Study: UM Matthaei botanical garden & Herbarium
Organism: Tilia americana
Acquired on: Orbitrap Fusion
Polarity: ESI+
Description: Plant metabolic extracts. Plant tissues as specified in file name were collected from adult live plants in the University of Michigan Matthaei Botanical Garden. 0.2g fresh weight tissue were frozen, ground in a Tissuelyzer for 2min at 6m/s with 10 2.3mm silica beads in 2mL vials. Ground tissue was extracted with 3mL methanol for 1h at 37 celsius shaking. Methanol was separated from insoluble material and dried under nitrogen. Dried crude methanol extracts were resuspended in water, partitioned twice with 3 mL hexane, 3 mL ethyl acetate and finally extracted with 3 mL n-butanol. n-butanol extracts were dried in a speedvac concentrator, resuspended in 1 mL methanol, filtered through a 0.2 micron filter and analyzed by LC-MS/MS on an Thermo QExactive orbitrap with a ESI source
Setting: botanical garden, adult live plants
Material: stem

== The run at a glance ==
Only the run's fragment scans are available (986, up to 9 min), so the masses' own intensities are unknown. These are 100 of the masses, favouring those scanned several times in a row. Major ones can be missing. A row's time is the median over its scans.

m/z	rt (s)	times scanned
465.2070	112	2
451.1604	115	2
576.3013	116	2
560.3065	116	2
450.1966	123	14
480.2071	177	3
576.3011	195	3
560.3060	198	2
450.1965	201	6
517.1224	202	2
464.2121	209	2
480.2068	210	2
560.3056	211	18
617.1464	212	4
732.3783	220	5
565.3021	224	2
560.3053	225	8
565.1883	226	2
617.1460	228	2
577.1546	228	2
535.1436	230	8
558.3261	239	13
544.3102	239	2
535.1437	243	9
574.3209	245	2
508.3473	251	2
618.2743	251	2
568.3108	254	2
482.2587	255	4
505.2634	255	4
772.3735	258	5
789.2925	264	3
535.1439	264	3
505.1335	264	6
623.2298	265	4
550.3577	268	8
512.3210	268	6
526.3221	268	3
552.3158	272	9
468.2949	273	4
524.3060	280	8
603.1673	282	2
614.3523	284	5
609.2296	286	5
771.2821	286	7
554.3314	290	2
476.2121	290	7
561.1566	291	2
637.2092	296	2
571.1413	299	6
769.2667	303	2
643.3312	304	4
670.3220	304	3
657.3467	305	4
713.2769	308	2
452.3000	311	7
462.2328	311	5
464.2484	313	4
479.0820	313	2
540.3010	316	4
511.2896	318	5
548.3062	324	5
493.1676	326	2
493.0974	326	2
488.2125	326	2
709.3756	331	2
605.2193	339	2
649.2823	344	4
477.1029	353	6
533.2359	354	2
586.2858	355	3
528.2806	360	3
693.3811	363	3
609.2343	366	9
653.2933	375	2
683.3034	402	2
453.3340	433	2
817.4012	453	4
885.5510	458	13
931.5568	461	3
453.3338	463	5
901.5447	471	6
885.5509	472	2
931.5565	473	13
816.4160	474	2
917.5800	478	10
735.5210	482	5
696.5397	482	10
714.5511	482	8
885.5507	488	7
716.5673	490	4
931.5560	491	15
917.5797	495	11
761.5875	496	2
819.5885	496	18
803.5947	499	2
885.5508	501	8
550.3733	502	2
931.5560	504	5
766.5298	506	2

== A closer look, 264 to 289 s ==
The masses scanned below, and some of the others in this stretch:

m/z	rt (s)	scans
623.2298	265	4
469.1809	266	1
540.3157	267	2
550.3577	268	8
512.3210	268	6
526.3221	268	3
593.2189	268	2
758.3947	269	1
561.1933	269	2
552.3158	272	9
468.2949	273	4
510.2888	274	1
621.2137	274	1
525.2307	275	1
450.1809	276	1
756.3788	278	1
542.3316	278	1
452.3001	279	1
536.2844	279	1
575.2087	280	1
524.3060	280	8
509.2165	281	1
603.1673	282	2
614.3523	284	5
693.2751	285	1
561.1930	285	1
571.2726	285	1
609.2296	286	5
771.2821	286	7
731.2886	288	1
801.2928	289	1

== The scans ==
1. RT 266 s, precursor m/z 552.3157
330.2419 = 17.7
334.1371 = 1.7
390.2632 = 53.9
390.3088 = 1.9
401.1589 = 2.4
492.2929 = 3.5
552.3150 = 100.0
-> Best ion formula, uncertain: C29H46NO9+. (p = 0.51).
Peak formulas, by exact mass: 552.3150 = C29H46NO9+ precursor; 492.2929 = C27H42NO7+; 390.2632 = C23H36NO4+; 330.2419 = C21H32NO2+

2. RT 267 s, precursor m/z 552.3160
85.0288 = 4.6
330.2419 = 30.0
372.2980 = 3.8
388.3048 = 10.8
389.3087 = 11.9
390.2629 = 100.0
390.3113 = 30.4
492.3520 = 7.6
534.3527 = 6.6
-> Best ion formula, uncertain: C29H46NO9+. (p = 0.51).
Peak formulas, by exact mass: 390.3113 = C25H42O3+•; 390.2629 = C23H36NO4+; 389.3087 = C28H39N+•; 388.3048 = C21H42NO5+; 330.2419 = C21H32NO2+; 85.0288 = C4H5O2+

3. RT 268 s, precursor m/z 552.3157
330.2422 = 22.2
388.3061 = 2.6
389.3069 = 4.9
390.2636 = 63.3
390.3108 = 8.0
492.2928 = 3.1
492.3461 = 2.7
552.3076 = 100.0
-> Precursor loses C6H10O5 to 390.2636. Candidate ion formulas, none certain: C29H46NO9+ 0.48. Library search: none.

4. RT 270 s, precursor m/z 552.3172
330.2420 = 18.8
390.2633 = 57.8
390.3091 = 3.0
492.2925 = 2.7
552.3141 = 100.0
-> Best ion formula, uncertain: C29H46NO9+. (p = 0.51).
Peak formulas, by exact mass: 552.3141 = C29H46NO9+ precursor; 390.2633 = C23H36NO4+; 330.2420 = C21H32NO2+

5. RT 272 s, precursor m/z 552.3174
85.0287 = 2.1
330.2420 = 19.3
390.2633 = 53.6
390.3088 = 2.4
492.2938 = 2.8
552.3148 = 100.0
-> Best ion formula, uncertain: C29H46NO9+. (p = 0.51).
Peak formulas, by exact mass: 552.3148 = C29H46NO9+ precursor; 492.2938 = C27H42NO7+; 390.2633 = C23H36NO4+; 330.2420 = C21H32NO2+

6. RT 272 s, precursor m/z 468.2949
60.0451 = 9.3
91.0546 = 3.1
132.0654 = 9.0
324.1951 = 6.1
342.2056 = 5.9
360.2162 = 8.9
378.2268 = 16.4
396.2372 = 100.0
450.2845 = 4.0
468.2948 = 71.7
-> Low-mass fragments fit 132.0654 C5H10NO3+, 60.0451 C2H6NO+. Formula: undetermined. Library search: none.

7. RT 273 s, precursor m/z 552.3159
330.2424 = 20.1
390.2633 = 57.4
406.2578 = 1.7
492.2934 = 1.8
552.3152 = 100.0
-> Best ion formula, uncertain: C29H46NO9+. (p = 0.51).
Peak formulas, by exact mass: 552.3152 = C29H46NO9+ precursor; 390.2633 = C23H36NO4+; 330.2424 = C21H32NO2+

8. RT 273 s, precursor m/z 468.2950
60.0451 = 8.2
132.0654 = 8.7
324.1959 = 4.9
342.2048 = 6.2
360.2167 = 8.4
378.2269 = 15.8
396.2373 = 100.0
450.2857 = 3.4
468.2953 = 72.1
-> Low-mass fragments fit 132.0654 C5H10NO3+, 60.0451 C2H6NO+. Formula: undetermined. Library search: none.

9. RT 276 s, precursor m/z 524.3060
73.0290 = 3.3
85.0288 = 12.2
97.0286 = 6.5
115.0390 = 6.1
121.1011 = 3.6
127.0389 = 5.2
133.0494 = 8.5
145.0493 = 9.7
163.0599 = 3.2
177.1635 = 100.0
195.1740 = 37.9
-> Likely formula C24H42O11 ([M+NH4]+, ion C24H46NO11+). (p = 0.96).
Peak formulas, by exact mass: 195.1740 = C13H23O+; 177.1635 = C13H21+; 145.0493 = C6H9O4+; 133.0494 = C5H9O4+; 127.0389 = C6H7O3+; 115.0390 = C5H7O3+; 97.0286 = C5H5O2+; 85.0288 = C4H5O2+

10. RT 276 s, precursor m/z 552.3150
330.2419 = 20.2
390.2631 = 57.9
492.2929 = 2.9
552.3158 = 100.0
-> Best ion formula, uncertain: C29H46NO9+. (p = 0.51).
Peak formulas, by exact mass: 552.3158 = C29H46NO9+ precursor; 492.2929 = C27H42NO7+; 390.2631 = C23H36NO4+; 330.2419 = C21H32NO2+

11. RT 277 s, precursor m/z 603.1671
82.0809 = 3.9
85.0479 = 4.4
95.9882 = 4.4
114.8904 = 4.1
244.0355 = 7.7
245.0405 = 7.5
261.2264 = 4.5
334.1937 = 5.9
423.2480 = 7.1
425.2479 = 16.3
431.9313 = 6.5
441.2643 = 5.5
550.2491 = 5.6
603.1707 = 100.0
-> Best ion formula, uncertain: C27H32NaO14+. This scan alone may not settle the call.

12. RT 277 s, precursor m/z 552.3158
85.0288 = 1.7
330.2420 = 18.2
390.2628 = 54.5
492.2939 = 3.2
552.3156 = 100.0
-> Best ion formula, uncertain: C29H46NO9+. (p = 0.51).
Peak formulas, by exact mass: 552.3156 = C29H46NO9+ precursor; 492.2939 = C27H42NO7+; 390.2628 = C23H36NO4+; 330.2420 = C21H32NO2+

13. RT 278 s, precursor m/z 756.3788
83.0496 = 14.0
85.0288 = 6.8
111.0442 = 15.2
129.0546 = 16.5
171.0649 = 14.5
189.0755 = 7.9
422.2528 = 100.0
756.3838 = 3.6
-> Best ion formula, uncertain: C37H58NO15+. (p = 0.60).
Peak formulas, by exact mass: 756.3838 = C37H58NO15+ precursor; 422.2528 = C23H36NO6+; 189.0755 = C8H13O5+; 171.0649 = C8H11O4+; 129.0546 = C6H9O3+; 111.0442 = C6H7O2+; 85.0288 = C4H5O2+; 83.0496 = C5H7O+

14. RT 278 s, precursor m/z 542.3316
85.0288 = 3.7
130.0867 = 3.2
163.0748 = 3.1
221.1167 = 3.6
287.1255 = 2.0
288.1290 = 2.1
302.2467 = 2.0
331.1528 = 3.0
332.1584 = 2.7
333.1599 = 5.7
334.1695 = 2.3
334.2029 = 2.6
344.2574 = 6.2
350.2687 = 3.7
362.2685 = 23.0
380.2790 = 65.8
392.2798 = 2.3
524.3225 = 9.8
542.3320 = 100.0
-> Best ion formula, uncertain: C28H48NO9+. (p = 0.81).
Peak formulas, by exact mass: 542.3320 = C28H48NO9+ precursor; 524.3225 = C28H46NO8+; 380.2790 = C22H38NO4+; 362.2685 = C22H36NO3+; 350.2687 = C21H36NO3+; 344.2574 = C22H34NO2+; 221.1167 = C13H17O3+; 163.0748 = C10H11O2+; 130.0867 = C6H12NO2+; 85.0288 = C4H5O2+

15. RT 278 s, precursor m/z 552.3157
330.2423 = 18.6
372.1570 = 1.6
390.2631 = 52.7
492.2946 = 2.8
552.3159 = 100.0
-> Best ion formula, uncertain: C29H46NO9+. (p = 0.51).
Peak formulas, by exact mass: 552.3159 = C29H46NO9+ precursor; 492.2946 = C27H42NO7+; 390.2631 = C23H36NO4+; 330.2423 = C21H32NO2+

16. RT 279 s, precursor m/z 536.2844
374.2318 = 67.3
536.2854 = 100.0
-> Best ion formula, uncertain: C28H42NO9+. This ion alone may not settle the call. (p = 0.53).
Peak formulas, by exact mass: 536.2854 = C28H42NO9+ precursor; 374.2318 = C22H32NO4+

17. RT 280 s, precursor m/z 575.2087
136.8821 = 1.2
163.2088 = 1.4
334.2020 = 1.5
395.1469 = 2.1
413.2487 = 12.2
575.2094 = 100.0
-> The ion is C27H36NaO12+. This scan alone may not settle the call.

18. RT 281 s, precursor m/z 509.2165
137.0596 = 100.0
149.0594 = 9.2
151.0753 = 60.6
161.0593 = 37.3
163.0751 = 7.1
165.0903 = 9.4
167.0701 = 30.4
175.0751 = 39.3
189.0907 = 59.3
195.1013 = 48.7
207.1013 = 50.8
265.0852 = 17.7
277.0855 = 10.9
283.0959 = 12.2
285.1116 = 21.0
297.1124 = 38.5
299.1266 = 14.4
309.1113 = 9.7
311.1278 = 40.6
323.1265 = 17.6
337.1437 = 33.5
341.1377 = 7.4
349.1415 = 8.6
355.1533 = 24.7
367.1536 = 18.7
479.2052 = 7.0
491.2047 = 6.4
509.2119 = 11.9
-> Likely formula C29H32O8 ([M+H]+, ion C29H33O8+). (p = 0.85).
Peak formulas, by exact mass: 509.2119 = C29H33O8+ precursor; 491.2047 = C29H31O7+; 479.2052 = C28H31O7+; 367.1536 = C22H23O5+; 355.1533 = C21H23O5+; 349.1415 = C22H21O4+; 341.1377 = C20H21O5+; 337.1437 = C21H21O4+; 323.1265 = C20H19O4+; 311.1278 = C19H19O4+; 309.1113 = C19H17O4+; 299.1266 = C18H19O4+; 297.1124 = C18H17O4+; 285.1116 = C17H17O4+; 283.0959 = C17H15O4+; 277.0855 = C18H13O3+; 265.0852 = C17H13O3+; 207.1013 = C12H15O3+; 195.1013 = C11H15O3+; 189.0907 = C12H13O2+; 175.0751 = C11H11O2+; 167.0701 = C9H11O3+; 165.0903 = C10H13O2+; 163.0751 = C10H11O2+; 161.0593 = C10H9O2+; 151.0753 = C9H11O2+; 149.0594 = C9H9O2+; 137.0596 = C8H9O2+

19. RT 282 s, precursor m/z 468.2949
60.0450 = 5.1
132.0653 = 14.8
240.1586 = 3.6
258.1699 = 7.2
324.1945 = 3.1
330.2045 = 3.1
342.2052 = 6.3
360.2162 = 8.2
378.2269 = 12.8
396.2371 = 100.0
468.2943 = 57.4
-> Best ion formula, uncertain: C25H42NO7+. This ion alone may not settle the call. (p = 0.57).
Peak formulas, by exact mass: 468.2943 = C25H42NO7+ precursor; 396.2371 = C21H34NO6+; 378.2269 = C21H32NO5+; 258.1699 = C13H24NO4+; 132.0653 = C5H10NO3+; 60.0450 = C2H6NO+

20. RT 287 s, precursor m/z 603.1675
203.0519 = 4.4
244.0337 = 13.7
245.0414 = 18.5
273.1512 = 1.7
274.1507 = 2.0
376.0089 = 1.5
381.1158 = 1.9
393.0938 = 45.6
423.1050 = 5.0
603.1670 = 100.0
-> Best ion formula, uncertain: C27H32NaO14+. (p = 0.88).
Peak formulas, by exact mass: 603.1670 = C27H32NaO14+ precursor; 423.1050 = C21H20NaO8+; 393.0938 = C20H18NaO7+; 245.0414 = C11H10NaO5+; 244.0337 = C11H9NaO5+•; 203.0519 = C6H12NaO6+

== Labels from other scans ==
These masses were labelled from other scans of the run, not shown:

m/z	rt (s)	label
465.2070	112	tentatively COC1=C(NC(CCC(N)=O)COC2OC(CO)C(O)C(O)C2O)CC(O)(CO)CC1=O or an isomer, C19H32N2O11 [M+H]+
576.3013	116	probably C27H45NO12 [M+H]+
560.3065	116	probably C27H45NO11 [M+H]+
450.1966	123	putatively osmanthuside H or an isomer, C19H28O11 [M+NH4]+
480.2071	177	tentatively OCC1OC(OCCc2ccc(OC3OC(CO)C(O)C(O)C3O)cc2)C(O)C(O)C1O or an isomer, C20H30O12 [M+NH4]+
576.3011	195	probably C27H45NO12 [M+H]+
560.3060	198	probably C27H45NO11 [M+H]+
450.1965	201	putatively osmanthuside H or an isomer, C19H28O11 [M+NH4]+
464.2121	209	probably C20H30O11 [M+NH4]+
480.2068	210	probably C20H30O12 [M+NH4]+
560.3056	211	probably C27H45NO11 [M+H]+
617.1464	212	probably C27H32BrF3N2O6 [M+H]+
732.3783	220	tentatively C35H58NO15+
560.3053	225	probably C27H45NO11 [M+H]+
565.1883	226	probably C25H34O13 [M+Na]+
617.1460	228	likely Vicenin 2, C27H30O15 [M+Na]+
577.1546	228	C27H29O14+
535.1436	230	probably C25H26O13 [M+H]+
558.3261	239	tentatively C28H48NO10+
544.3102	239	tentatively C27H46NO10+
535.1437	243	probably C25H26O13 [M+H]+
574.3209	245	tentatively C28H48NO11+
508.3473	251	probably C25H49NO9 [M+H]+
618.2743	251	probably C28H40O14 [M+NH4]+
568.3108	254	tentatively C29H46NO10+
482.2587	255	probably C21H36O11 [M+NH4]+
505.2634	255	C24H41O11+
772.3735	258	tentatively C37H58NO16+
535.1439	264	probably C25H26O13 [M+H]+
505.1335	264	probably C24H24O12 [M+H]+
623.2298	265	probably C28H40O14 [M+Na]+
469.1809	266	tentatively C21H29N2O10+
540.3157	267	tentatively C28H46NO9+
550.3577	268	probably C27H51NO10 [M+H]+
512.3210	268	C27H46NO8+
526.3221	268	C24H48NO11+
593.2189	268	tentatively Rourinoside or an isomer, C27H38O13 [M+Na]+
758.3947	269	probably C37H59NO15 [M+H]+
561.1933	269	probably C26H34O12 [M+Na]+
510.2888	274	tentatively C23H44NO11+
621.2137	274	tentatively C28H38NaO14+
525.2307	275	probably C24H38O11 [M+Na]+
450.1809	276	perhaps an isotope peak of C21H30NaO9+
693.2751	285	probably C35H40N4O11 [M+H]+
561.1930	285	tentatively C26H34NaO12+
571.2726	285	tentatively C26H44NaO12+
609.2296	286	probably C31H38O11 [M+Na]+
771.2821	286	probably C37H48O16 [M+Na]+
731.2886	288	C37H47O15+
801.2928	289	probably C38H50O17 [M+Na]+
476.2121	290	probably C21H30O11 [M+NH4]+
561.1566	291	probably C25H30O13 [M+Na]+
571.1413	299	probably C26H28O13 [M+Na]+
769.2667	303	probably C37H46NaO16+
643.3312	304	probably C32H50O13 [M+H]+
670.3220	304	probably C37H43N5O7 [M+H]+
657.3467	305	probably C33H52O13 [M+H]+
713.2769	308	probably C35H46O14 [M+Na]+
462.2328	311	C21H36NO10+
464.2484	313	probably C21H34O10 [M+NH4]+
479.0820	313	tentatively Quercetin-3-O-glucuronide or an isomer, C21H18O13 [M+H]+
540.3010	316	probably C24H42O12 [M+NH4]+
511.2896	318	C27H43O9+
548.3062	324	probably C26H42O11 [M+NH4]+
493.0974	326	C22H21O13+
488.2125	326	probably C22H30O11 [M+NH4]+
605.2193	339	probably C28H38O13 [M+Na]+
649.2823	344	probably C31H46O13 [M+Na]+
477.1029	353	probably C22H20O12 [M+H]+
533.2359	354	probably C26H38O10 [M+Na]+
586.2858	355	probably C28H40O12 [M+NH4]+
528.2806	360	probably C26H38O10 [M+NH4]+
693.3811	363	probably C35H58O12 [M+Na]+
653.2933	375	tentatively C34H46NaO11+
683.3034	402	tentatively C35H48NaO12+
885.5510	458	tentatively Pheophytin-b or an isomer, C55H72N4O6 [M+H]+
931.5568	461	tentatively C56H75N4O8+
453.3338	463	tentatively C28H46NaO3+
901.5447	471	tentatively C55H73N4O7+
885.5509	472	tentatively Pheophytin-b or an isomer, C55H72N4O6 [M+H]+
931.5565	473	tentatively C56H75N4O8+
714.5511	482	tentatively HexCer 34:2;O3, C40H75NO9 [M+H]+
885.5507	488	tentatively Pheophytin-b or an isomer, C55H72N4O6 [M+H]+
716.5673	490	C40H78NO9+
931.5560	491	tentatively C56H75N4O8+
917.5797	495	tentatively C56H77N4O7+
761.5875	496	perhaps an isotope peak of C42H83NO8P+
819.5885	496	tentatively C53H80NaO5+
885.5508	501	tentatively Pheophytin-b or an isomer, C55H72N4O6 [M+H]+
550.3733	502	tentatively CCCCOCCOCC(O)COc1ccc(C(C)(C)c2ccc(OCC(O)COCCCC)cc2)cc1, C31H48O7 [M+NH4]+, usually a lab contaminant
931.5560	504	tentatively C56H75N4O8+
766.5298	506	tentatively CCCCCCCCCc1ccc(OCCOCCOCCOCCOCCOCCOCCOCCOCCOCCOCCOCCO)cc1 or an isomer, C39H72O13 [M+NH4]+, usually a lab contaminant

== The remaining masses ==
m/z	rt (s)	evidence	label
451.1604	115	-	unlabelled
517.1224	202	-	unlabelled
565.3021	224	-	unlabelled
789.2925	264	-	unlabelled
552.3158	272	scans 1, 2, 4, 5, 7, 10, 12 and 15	tentatively C29H46NO9+
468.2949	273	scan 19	tentatively C25H42NO7+
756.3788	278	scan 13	tentatively C37H58NO15+
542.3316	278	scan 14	tentatively C28H48NO9+
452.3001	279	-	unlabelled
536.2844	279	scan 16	tentatively C28H42NO9+
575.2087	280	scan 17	probably C27H36NaO12+
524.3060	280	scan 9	probably C24H42O11 [M+NH4]+
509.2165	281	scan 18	probably C29H32O8 [M+H]+
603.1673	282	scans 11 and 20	tentatively C27H32NaO14+
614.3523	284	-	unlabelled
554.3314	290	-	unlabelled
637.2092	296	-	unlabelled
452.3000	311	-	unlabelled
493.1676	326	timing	probably [M+Na]+ of the molecule that gives 488.2125 (C22H30O11)
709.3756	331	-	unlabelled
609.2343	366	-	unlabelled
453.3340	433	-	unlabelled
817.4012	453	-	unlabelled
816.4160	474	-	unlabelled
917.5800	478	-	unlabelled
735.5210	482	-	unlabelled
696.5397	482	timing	probably [M+H-H2O]+ of the molecule that gives 714.5511 (tentatively HexCer 34:2;O3)
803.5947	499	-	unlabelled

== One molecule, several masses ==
- At 326 s, 2 masses probably come from one molecule, C22H30O11: 488.2125 [M+NH4]+ and 493.1676 [M+Na]+.
- At 482 s, 2 masses probably come from one molecule, tentatively HexCer 34:2;O3 (C40H75NO9): 714.5511 [M+H]+ and 696.5397 [M+H-H2O]+.